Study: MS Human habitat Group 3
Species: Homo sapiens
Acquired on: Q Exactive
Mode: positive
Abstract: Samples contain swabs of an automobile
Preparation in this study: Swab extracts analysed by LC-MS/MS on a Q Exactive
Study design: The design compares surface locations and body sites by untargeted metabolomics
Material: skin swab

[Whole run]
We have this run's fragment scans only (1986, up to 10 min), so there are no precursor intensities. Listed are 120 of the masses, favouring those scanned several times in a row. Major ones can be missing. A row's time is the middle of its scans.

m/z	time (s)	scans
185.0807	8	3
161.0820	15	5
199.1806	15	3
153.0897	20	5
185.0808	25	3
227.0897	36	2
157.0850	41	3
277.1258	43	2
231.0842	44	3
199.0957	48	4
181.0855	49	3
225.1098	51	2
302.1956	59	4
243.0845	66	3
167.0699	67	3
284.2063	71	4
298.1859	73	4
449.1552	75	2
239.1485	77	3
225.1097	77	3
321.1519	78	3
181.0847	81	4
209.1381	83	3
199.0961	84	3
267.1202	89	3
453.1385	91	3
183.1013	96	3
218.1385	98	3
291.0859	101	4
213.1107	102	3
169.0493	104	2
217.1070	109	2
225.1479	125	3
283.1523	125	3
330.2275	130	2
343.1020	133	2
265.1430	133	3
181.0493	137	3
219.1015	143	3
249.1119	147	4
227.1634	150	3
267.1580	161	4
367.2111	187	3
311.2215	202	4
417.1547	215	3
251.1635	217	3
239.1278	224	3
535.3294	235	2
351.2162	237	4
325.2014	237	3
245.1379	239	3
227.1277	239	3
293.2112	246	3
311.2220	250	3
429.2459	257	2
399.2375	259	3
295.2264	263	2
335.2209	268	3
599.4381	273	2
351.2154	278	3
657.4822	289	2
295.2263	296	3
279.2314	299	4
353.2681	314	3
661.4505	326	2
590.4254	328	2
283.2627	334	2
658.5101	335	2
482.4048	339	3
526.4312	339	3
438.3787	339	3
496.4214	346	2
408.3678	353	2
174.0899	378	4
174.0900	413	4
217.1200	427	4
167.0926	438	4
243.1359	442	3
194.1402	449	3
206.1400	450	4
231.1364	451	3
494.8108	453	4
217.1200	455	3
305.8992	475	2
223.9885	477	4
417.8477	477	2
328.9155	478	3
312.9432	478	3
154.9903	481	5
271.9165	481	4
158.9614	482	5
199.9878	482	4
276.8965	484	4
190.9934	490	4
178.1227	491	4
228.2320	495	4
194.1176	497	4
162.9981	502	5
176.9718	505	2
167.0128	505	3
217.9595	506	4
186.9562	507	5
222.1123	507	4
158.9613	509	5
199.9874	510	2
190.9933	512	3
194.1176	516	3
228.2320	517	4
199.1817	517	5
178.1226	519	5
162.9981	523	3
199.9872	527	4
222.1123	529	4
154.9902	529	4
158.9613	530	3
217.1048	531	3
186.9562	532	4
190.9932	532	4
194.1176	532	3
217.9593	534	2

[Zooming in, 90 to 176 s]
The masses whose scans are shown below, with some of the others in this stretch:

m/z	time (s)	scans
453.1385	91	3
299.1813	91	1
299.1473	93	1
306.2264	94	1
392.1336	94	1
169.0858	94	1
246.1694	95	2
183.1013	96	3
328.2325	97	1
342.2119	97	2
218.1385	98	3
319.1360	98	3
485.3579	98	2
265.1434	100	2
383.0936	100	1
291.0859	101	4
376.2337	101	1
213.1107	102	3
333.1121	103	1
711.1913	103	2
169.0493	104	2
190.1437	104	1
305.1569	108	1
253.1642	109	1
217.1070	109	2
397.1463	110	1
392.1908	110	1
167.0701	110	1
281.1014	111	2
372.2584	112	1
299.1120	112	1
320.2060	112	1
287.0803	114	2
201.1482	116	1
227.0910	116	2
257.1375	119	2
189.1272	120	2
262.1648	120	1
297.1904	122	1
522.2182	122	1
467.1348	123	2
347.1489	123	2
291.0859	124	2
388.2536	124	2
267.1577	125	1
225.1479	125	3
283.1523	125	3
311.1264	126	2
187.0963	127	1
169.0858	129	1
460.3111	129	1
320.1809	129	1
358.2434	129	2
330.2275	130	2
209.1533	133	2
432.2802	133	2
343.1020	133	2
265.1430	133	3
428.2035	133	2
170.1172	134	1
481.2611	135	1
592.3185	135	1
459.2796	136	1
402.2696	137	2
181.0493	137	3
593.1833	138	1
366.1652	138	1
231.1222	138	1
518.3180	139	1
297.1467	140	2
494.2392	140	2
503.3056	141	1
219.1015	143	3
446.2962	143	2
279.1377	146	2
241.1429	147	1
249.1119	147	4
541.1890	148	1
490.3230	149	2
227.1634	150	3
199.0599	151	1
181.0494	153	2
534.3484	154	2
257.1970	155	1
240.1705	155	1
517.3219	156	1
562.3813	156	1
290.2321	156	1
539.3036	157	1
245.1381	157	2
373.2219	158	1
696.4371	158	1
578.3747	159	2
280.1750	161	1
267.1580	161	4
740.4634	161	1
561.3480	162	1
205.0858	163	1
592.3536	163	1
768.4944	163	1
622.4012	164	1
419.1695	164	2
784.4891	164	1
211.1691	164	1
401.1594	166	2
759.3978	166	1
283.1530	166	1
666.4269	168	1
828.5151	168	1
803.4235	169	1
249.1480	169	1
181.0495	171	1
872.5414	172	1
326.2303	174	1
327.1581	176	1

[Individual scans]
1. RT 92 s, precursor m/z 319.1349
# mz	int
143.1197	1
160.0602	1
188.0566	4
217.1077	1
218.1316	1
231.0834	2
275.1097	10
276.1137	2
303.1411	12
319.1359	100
Ion C12H24NaO8+, likely [M+Na]+ of C12H24O8; structure open.

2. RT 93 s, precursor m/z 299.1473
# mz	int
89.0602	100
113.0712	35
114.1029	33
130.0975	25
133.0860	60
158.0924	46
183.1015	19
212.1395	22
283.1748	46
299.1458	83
Low-mass fragments fit 158.0924 C6H12N3O2+, 130.0975 C5H12N3O+, 113.0712 C5H9N2O+, 89.0602 C4H9O2+. Possible markers: 89.0602 (polyethylene glycol unit). Formula: undetermined. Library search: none.

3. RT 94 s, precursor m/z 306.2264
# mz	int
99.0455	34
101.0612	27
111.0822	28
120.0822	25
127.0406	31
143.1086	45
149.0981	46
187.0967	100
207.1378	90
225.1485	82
Best ion formula, uncertain: C15H32NO5+. This spectrum alone may not be enough to confirm it.

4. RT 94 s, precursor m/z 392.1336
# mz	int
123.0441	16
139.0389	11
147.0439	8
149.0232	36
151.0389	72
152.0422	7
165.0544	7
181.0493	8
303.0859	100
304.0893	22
Ion C19H22NO8+, likely [M+NH4]+ of C19H18O8; structure open.

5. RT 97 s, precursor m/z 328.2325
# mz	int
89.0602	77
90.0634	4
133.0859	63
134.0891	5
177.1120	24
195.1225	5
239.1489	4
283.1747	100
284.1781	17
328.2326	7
Mass differences fit C2H7N to 283.1747. [M+NH4]+ of C14H30O7; best candidate, uncertain: CCOCCOCCOCCOCCOCCOCCO. Likely class: Organooxygen compounds.
Structure candidates for C14H30O7 [M+NH4]+, most likely first:
62% CCOCCOCCOCCOCCOCCOCCO
38% not listed

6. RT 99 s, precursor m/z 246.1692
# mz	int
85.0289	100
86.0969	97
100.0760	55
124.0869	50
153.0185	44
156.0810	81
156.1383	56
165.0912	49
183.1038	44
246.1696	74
Best ion formula, uncertain: C12H24NO4+.

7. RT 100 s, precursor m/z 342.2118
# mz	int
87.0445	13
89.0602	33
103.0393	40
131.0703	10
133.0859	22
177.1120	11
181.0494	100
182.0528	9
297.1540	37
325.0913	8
Mass differences fit C2H7N to 297.1540. Best ion formula, uncertain: C14H32NO8+.

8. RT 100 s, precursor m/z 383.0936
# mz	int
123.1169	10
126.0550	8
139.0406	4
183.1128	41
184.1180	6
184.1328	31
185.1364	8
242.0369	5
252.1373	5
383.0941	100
Low-mass fragments fit 126.0550 C6H8NO2+, 123.1169 C9H15+. Formula: undetermined. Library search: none.

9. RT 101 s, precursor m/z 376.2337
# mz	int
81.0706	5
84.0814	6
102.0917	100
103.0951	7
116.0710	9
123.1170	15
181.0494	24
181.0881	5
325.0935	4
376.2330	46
Low-mass fragments fit 123.1170 C9H15+, 116.0710 C5H10NO2+, 102.0917 C5H12NO+, 84.0814 C5H10N+. Candidate ion formulas, none certain: C18H34NO7+ 0.27. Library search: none.

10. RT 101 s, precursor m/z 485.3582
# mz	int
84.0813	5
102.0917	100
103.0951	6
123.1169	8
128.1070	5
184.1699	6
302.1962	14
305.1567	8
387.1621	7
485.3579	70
[M+H]+ of C26H48N2O6, probably CC1(C)CC(OC(=O)CCC(=O)OC2CC(C)(C)N(CCO)C(C)(C)C2)CC(C)(C)N1CCO. Likely class: Piperidines.
Structure candidates for C26H48N2O6 [M+H]+, most likely first:
71% CC1(C)CC(OC(=O)CCC(=O)OC2CC(C)(C)N(CCO)C(C)(C)C2)CC(C)(C)N1CCO
4% CCON1C(C)(C)CC(OC(=O)CCC(=O)OC2CC(C)(C)N(OCC)C(C)(C)C2)CC1(C)C
25% not listed

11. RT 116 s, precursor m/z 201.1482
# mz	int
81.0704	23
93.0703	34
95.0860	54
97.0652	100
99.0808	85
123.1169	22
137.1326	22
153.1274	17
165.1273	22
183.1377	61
Ion C11H21O3+, likely [M+H]+ of C11H20O3; structure open.

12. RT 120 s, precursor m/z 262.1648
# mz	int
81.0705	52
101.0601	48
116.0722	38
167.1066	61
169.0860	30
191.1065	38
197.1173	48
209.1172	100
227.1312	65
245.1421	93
Ion C12H24NO5+, likely [M+NH4]+ of C12H20O5; structure open.

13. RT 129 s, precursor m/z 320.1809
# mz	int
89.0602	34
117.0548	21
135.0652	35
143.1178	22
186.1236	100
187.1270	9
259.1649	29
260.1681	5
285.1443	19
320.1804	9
Ion C13H26N3O6+; neutral C13H25N3O6, RDBE 3; structure open.

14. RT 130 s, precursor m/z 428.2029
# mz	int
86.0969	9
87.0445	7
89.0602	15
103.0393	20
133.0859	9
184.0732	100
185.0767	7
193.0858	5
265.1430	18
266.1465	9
Tentatively the lipid LPC 9:1;O2 (C17H34NO9P, [M+H]+).

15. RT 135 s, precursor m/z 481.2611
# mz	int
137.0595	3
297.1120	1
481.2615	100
[M+Na]+ of C20H42O11, probably decaethylene glycol, OCCOCCOCCOCCOCCOCCOCCOCCOCCOCCO. Likely class: Organooxygen compounds. This ion alone may not settle the call.

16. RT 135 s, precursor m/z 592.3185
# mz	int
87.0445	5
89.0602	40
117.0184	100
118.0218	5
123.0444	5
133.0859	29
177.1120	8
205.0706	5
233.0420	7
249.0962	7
Ion C24H50NO15+, likely [M+NH4]+ of C24H46O15; structure open. Likely class: Carboxylic acids and derivatives.
Structure candidates for C24H46O15 [M+NH4]+, most likely first:
19% O=C(O)C(=O)OCCOCCOCCOCCOCCOCCOCCOCCOCCOCCOCCO (in silico)
4% OCCOCCOCCOCCOCCOCCOCCOCCOCCOCCOCCOC12OC1(O)O2
77% not listed

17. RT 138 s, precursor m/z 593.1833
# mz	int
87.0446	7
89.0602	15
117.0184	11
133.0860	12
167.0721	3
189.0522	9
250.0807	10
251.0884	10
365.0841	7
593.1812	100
Ion C26H34NaO14+, likely [M+Na]+ of C26H34O14; structure open.

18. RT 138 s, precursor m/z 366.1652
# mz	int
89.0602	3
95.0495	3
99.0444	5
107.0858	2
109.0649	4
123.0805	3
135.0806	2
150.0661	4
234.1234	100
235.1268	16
Mass differences fit C5H8O4 to 234.1234. Best ion formula, uncertain: C17H24N3O6+. This spectrum alone may not be enough to confirm it.

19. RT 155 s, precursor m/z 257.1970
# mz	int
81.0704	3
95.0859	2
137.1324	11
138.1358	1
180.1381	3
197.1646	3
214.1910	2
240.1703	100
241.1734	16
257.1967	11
Mass differences fit NH3 to 240.1703. [M+H]+ of C12H24N4O2; best candidate, uncertain: [3-[(carbamoylamino)methyl]-3,5,5-trimethylcyclohexyl]urea, CC1(C)CC(NC(N)=O)CC(C)(CNC(N)=O)C1.
Structure candidates for C12H24N4O2 [M+H]+, most likely first:
68% [3-[(carbamoylamino)methyl]-3,5,5-trimethylcyclohexyl]urea, CC1(C)CC(NC(N)=O)CC(C)(CNC(N)=O)C1
32% not listed

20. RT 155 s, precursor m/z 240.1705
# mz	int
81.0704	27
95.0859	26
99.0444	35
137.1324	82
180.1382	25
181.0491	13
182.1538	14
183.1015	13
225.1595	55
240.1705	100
Elutes with scan 19, and the two masses fit one molecule, C12H24N4O2, as [M+H]+ there and [M+H-NH3]+ here. The ion is then C12H22N3O2+.

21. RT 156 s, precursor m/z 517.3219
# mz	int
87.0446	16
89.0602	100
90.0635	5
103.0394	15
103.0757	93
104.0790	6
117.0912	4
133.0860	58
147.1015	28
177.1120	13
[M+H]+ of C23H48O12; best candidate, uncertain: COCCOCCOCCOCCOCCOCCOCCOCCOCCOCCOCCO. Likely class: Organooxygen compounds.
Structure candidates for C23H48O12 [M+H]+, most likely first:
70% COCCOCCOCCOCCOCCOCCOCCOCCOCCOCCOCCO
30% not listed

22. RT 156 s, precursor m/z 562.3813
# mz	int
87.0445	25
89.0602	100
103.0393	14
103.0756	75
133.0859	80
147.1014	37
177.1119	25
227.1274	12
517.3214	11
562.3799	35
Best ion formula, uncertain: C25H56NO12+.

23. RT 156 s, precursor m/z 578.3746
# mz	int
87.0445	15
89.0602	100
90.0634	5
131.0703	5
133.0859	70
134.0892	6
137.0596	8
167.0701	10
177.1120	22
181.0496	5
Ion C25H56NO13+, likely [M+NH4]+ of C25H52O13; structure open. Likely class: Organooxygen compounds.

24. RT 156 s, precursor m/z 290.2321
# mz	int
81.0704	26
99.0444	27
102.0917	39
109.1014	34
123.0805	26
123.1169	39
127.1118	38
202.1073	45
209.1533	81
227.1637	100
Ion formula C15H32NO4+; adduct and structure open. This scan alone may not settle the call.

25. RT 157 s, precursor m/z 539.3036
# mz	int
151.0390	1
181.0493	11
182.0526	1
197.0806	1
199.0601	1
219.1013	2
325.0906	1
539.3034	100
Comes out with scan 21, and the two masses fit one molecule, C23H48O12, as [M+H]+ there and [M+Na]+ here. [M+Na]+ of C23H48O12; best candidate, uncertain: COCCOCCOCCOCCOCCOCCOCCOCCOCCOCCOCCO. Likely class: Organooxygen compounds. This ion alone may not settle the call.

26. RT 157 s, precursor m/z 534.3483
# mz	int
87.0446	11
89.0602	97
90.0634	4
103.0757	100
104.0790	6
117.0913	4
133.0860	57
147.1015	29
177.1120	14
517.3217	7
Elutes with scan 21, and together they fit one molecule, C23H48O12, as [M+H]+ there and [M+NH4]+ here. [M+NH4]+ of C23H48O12, probably COCCOCCOCCOCCOCCOCCOCCOCCOCCOCCOCCO. Likely class: Organooxygen compounds.
Structure candidates for C23H48O12 [M+NH4]+, most likely first:
77% COCCOCCOCCOCCOCCOCCOCCOCCOCCOCCOCCO
23% not listed

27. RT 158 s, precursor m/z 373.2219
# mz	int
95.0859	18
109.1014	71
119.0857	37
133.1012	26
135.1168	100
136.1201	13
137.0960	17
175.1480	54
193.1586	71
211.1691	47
Mass differences fit C6H10O5 to 211.1691, C6H12O6 to 193.1586. Ion C19H33O7+, likely [M+H]+ of C19H32O7; structure open. Likely class: Fatty Acyls.
Structure candidates for C19H32O7 [M+H]+, most likely first:
12% CC1=CC(=O)CC(C)(C)C1CCC(C)OC1OC(CO)C(O)C(O)C1O
88% not listed

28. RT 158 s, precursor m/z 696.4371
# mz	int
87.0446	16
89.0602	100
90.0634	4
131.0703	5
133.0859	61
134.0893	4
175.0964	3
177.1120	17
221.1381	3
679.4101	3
[M+NH4]+ of C30H62O16, probably HO-PEG15-OH, OCCOCCOCCOCCOCCOCCOCCOCCOCCOCCOCCOCCOCCOCCOCCO. Likely class: Organooxygen compounds.
Structure candidates for C30H62O16 [M+NH4]+, most likely first:
89% HO-PEG15-OH, OCCOCCOCCOCCOCCOCCOCCOCCOCCOCCOCCOCCOCCOCCOCCO
11% not listed

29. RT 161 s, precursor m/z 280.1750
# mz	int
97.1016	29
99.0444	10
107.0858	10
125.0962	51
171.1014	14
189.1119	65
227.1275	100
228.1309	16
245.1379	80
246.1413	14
Ion C12H26NO6+, likely [M+NH4]+ of C12H22O6; structure open.

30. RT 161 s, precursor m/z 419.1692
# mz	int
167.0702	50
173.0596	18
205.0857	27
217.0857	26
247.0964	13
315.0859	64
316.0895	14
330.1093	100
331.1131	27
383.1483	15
Mass differences fit 2 H2O to 383.1483. Likely syringaresinol, COc1cc(C2OCC3C(c4cc(OC)c(O)c(OC)c4)OCC23)cc(OC)c1O or a close isomer (C22H26O8, [M+H]+).
Structure candidates for C22H26O8 [M+H]+, most likely first:
44% syringaresinol, COc1cc(C2OCC3C(c4cc(OC)c(O)c(OC)c4)OCC23)cc(OC)c1O
56% not listed

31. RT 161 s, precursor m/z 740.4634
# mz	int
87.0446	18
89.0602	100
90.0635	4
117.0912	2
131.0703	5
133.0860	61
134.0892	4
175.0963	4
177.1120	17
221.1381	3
[M+NH4]+ of C32H66O17, probably HO-PEG16-OH, OCCOCCOCCOCCOCCOCCOCCOCCOCCOCCOCCOCCOCCOCCOCCOCCO. Likely class: Organooxygen compounds.
Structure candidates for C32H66O17 [M+NH4]+, most likely first:
84% HO-PEG16-OH, OCCOCCOCCOCCOCCOCCOCCOCCOCCOCCOCCOCCOCCOCCOCCOCCO
16% not listed

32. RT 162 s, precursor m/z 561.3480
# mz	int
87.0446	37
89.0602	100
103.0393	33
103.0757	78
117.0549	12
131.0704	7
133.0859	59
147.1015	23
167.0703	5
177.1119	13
Elutes with scan 23, and the two masses fit one molecule, C25H52O13, as [M+NH4]+ there and [M+H]+ here. [M+H]+ of C25H52O13; best candidate, uncertain: COCCOCCOCCOCCOCCOCCOCCOCCOCCOCCOCCOCCO. Likely class: Organooxygen compounds.
Structure candidates for C25H52O13 [M+H]+, most likely first:
62% COCCOCCOCCOCCOCCOCCOCCOCCOCCOCCOCCOCCO
38% not listed

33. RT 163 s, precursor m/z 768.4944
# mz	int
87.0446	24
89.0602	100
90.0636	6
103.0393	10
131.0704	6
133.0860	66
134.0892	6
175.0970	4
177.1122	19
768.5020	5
Ion C34H74NO17+, likely [M+NH4]+ of C34H70O17; structure open. Likely class: Organooxygen compounds.
Structure candidates for C34H70O17 [M+NH4]+, most likely first:
7% CCC(CO)(COCCOCCOCCOCCOCCOCCOCCO)COCCOCCOCCOCCOCCOCCOCCO (in silico)
4% CCC(COCCOCCOCCOCCO)(COCCOCCOCCOCCOCCO)COCCOCCOCCOCCOCCO (in silico)
89% not listed

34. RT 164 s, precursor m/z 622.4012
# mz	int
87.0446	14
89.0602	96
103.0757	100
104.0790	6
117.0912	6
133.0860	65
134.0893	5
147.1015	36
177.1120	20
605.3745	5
[M+NH4]+ of C27H56O14; best candidate, uncertain: COCCOCCOCCOCCOCCOCCOCCOCCOCCOCCOCCOCCOCCO. Likely class: Organooxygen compounds.
Structure candidates for C27H56O14 [M+NH4]+, most likely first:
65% COCCOCCOCCOCCOCCOCCOCCOCCOCCOCCOCCOCCOCCO
35% not listed

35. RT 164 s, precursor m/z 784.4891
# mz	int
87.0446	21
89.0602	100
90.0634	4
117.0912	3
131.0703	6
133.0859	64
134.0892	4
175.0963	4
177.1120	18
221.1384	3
[M+NH4]+ of C34H70O18, probably HO-PEG17-OH, OCCOCCOCCOCCOCCOCCOCCOCCOCCOCCOCCOCCOCCOCCOCCOCCOCCO. Likely class: Organooxygen compounds.
Structure candidates for C34H70O18 [M+NH4]+, most likely first:
87% HO-PEG17-OH, OCCOCCOCCOCCOCCOCCOCCOCCOCCOCCOCCOCCOCCOCCOCCOCCOCCO
13% not listed

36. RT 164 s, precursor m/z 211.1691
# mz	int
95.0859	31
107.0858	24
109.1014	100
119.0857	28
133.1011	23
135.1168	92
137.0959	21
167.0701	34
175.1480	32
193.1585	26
Mass differences fit H2O to 193.1585, 2 H2O to 175.1480. Ion C13H23O2+, likely [M+H]+ of C13H22O2; structure open.

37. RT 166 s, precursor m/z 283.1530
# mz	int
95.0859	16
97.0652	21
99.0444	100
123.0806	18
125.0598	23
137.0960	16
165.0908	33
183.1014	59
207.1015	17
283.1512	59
Mass differences fit C6H10O4 to 137.0960. Low-mass fragments fit 125.0598 C7H9O2+, 123.0806 C8H11O+, 99.0444 C5H7O2+, 97.0652 C6H9O+, 95.0859 C7H11+. Candidate ion formulas, none certain: C15H23O5+ 0.88. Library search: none.

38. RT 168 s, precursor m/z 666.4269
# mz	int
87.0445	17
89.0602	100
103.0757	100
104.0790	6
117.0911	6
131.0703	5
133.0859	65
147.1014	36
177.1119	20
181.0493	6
[M+NH4]+ of C29H60O15, probably COCCOCCOCCOCCOCCOCCOCCOCCOCCOCCOCCOCCOCCOCCO. Likely class: Organooxygen compounds.
Structure candidates for C29H60O15 [M+NH4]+, most likely first:
72% COCCOCCOCCOCCOCCOCCOCCOCCOCCOCCOCCOCCOCCOCCO
28% not listed

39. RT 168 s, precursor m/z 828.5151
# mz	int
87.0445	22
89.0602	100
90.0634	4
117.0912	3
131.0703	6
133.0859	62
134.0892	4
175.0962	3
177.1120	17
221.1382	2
[M+NH4]+ of C36H74O19, probably OCCOCCOCCOCCOCCOCCOCCOCCOCCOCCOCCOCCOCCOCCOCCOCCOCCOCCO. Likely class: Organooxygen compounds.
Structure candidates for C36H74O19 [M+NH4]+, most likely first:
70% OCCOCCOCCOCCOCCOCCOCCOCCOCCOCCOCCOCCOCCOCCOCCOCCOCCOCCO
30% not listed

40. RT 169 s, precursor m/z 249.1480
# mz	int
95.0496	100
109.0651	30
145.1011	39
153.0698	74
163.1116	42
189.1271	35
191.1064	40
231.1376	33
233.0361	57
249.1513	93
Mass differences fit H2O to 231.1376, C2H4O2 to 189.1271. Low-mass fragments fit 145.1011 C11H13+, 109.0651 C7H9O+, 95.0496 C6H7O+. Formula: undetermined. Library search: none.

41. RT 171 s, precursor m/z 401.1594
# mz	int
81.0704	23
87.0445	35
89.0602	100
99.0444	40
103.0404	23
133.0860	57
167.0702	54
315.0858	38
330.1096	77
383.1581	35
Best ion formula, uncertain: C22H25O7+. This scan alone may not settle the call.
Structure candidates, most likely first:
16% syringaresinol, COc1cc(C2OCC3C(c4cc(OC)c(O)c(OC)c4)OCC23)cc(OC)c1O as [M+H-H2O]+
3% C=C1C(=C)C(c2cc(OC)c(O)c(OC)c2)OC1c1cc(OC)c(O)c(OC)c1 as [M+H]+
81% not listed

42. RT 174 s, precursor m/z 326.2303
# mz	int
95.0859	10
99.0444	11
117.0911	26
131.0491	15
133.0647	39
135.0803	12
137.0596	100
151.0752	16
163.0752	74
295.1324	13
Ion formula C18H32NO4+; adduct and structure open. Likely class: Phenols.

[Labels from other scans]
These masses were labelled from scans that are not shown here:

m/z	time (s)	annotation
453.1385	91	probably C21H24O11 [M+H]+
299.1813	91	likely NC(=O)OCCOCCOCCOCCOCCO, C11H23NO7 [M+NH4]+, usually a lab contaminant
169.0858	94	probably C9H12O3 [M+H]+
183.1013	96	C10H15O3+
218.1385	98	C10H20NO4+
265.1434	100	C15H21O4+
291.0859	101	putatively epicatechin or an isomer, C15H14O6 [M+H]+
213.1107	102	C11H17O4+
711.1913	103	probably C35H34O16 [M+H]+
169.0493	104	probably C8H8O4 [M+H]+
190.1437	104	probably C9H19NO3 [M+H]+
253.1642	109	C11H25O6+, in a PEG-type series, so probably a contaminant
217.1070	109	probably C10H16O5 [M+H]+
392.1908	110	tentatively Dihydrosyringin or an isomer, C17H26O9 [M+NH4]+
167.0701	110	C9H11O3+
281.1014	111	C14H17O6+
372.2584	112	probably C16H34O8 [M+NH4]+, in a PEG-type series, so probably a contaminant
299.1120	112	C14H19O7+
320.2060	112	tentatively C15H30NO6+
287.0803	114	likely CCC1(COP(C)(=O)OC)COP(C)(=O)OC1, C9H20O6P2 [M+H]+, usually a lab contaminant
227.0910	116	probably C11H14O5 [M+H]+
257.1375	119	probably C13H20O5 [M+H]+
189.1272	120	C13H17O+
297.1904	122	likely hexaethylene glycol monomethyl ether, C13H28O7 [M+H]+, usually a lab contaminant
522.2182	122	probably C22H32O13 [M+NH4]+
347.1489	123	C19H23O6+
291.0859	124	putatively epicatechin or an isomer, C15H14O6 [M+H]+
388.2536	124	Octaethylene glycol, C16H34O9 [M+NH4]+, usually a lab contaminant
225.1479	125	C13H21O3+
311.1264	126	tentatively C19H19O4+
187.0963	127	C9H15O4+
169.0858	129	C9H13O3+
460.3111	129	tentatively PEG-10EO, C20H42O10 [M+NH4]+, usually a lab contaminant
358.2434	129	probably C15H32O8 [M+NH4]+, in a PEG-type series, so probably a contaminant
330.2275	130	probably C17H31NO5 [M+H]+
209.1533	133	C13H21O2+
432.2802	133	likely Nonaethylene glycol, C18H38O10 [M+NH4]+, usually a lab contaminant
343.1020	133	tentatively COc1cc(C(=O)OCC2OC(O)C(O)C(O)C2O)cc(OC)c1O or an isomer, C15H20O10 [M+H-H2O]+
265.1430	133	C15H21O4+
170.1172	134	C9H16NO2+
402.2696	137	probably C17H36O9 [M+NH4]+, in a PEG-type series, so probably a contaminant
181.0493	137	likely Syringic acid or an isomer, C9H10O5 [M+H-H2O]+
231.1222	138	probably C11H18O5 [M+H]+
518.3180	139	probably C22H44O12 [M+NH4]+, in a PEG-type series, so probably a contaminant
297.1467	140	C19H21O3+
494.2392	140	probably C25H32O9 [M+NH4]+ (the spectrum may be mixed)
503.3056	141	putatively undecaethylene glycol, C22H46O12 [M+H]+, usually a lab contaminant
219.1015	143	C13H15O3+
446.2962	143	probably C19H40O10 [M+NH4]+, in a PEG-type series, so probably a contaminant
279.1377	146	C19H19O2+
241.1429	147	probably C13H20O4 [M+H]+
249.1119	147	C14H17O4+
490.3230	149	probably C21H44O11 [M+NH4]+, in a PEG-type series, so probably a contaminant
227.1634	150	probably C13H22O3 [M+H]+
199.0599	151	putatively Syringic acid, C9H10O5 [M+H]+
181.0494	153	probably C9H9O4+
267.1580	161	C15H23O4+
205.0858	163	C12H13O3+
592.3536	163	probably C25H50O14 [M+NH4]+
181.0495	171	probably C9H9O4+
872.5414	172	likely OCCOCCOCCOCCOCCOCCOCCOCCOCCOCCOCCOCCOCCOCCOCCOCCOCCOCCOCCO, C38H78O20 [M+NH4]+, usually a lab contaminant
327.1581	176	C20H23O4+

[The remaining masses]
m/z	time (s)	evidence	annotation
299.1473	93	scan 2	unknown
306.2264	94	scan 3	tentatively C15H32NO5+
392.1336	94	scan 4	probably C19H18O8 [M+NH4]+
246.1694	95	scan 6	tentatively C12H24NO4+
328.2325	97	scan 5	tentatively CCOCCOCCOCCOCCOCCOCCO, C14H30O7 [M+NH4]+, usually a lab contaminant
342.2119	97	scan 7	tentatively C14H32NO8+, in a PEG-type series, so probably a contaminant
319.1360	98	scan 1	probably C12H24O8 [M+Na]+
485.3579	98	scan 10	likely CC1(C)CC(OC(=O)CCC(=O)OC2CC(C)(C)N(CCO)C(C)(C)C2)CC(C)(C)N1CCO, C26H48N2O6 [M+H]+, usually a lab contaminant
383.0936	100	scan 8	unknown
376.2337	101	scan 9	unknown
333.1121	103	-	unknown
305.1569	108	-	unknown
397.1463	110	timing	probably [M+Na]+ of the molecule that gives 392.1908 (tentatively Dihydrosyringin or an isomer)
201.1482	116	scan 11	probably C11H20O3 [M+H]+
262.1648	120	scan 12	probably C12H20O5 [M+NH4]+
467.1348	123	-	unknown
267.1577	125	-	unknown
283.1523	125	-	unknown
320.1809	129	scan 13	C13H26N3O6+
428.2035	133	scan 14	tentatively LPC 9:1;O2, C17H34NO9P [M+H]+
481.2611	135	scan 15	likely decaethylene glycol, C20H42O11 [M+Na]+, usually a lab contaminant
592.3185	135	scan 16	probably C24H46O15 [M+NH4]+
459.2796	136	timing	probably [M+H]+ of the molecule that gives 481.2611 (likely decaethylene glycol), usually a lab contaminant
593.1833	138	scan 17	probably C26H34O14 [M+Na]+
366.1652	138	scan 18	tentatively C17H24N3O6+
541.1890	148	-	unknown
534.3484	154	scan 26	likely COCCOCCOCCOCCOCCOCCOCCOCCOCCOCCOCCO, C23H48O12 [M+NH4]+, usually a lab contaminant
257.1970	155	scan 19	tentatively [3-[(carbamoylamino)methyl]-3,5,5-trimethylcyclohexyl]urea, C12H24N4O2 [M+H]+
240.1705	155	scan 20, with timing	probably [M+H-NH3]+ of the molecule that gives 257.1970 (C12H24N4O2)
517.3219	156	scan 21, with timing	probably [M+H]+ of the molecule that gives 534.3484 (likely COCCOCCOCCOCCOCCOCCOCCOCCOCCOCCOCCO), usually a lab contaminant
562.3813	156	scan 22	tentatively C25H56NO12+, in a PEG-type series, so probably a contaminant
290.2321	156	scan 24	probably C15H32NO4+
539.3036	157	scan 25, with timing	probably [M+Na]+ of the molecule that gives 534.3484 (likely COCCOCCOCCOCCOCCOCCOCCOCCOCCOCCOCCO), usually a lab contaminant
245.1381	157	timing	probably [M+H-H2O]+ of the molecule that gives 280.1750 (C12H22O6)
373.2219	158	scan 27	probably C19H32O7 [M+H]+
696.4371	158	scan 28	likely HO-PEG15-OH, C30H62O16 [M+NH4]+, usually a lab contaminant
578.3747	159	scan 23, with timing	probably [M+NH4]+ of the molecule that gives 561.3480 (tentatively COCCOCCOCCOCCOCCOCCOCCOCCOCCOCCOCCOCCO), usually a lab contaminant
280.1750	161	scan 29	probably C12H22O6 [M+NH4]+
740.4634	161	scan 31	likely HO-PEG16-OH, C32H66O17 [M+NH4]+, usually a lab contaminant
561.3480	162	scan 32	tentatively COCCOCCOCCOCCOCCOCCOCCOCCOCCOCCOCCOCCO, C25H52O13 [M+H]+, usually a lab contaminant
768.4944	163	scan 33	probably C34H70O17 [M+NH4]+
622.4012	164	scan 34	tentatively COCCOCCOCCOCCOCCOCCOCCOCCOCCOCCOCCOCCOCCO, C27H56O14 [M+NH4]+, usually a lab contaminant
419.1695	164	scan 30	likely syringaresinol or an isomer, C22H26O8 [M+H]+
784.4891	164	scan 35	likely HO-PEG17-OH, C34H70O18 [M+NH4]+, usually a lab contaminant
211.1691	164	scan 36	probably C13H22O2 [M+H]+
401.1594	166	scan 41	tentatively C22H25O7+
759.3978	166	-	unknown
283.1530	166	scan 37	unknown
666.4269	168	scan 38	likely COCCOCCOCCOCCOCCOCCOCCOCCOCCOCCOCCOCCOCCOCCO, C29H60O15 [M+NH4]+, usually a lab contaminant
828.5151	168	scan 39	likely OCCOCCOCCOCCOCCOCCOCCOCCOCCOCCOCCOCCOCCOCCOCCOCCOCCOCCO, C36H74O19 [M+NH4]+, usually a lab contaminant
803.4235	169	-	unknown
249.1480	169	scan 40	unknown
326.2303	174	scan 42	C18H32NO4+

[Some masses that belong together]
- At 110 s, 2 masses probably come from one molecule, tentatively Dihydrosyringin or an isomer (C17H26O9): 392.1908 [M+NH4]+ and 397.1463 [M+Na]+.
- At 135 s, 2 masses probably come from one molecule, likely decaethylene glycol (C20H42O11), usually a lab contaminant: 481.2611 [M+Na]+ and 459.2796 [M+H]+.
- At 154 s, 3 masses probably come from one molecule, likely COCCOCCOCCOCCOCCOCCOCCOCCOCCOCCOCCO (C23H48O12), usually a lab contaminant: 534.3484 [M+NH4]+, 517.3219 [M+H]+ and 539.3036 [M+Na]+.
- At 155 s, 2 masses probably come from one molecule, tentatively [3-[(carbamoylamino)methyl]-3,5,5-trimethylcyclohexyl]urea (C12H24N4O2): 257.1970 [M+H]+ and 240.1705 [M+H-NH3]+.
- At 161 s, 2 masses probably come from one molecule, C12H22O6: 280.1750 [M+NH4]+ and 245.1381 [M+H-H2O]+.
- At 162 s, 2 masses probably come from one molecule, tentatively COCCOCCOCCOCCOCCOCCOCCOCCOCCOCCOCCOCCO (C25H52O13), usually a lab contaminant: 561.3480 [M+H]+ and 578.3747 [M+NH4]+.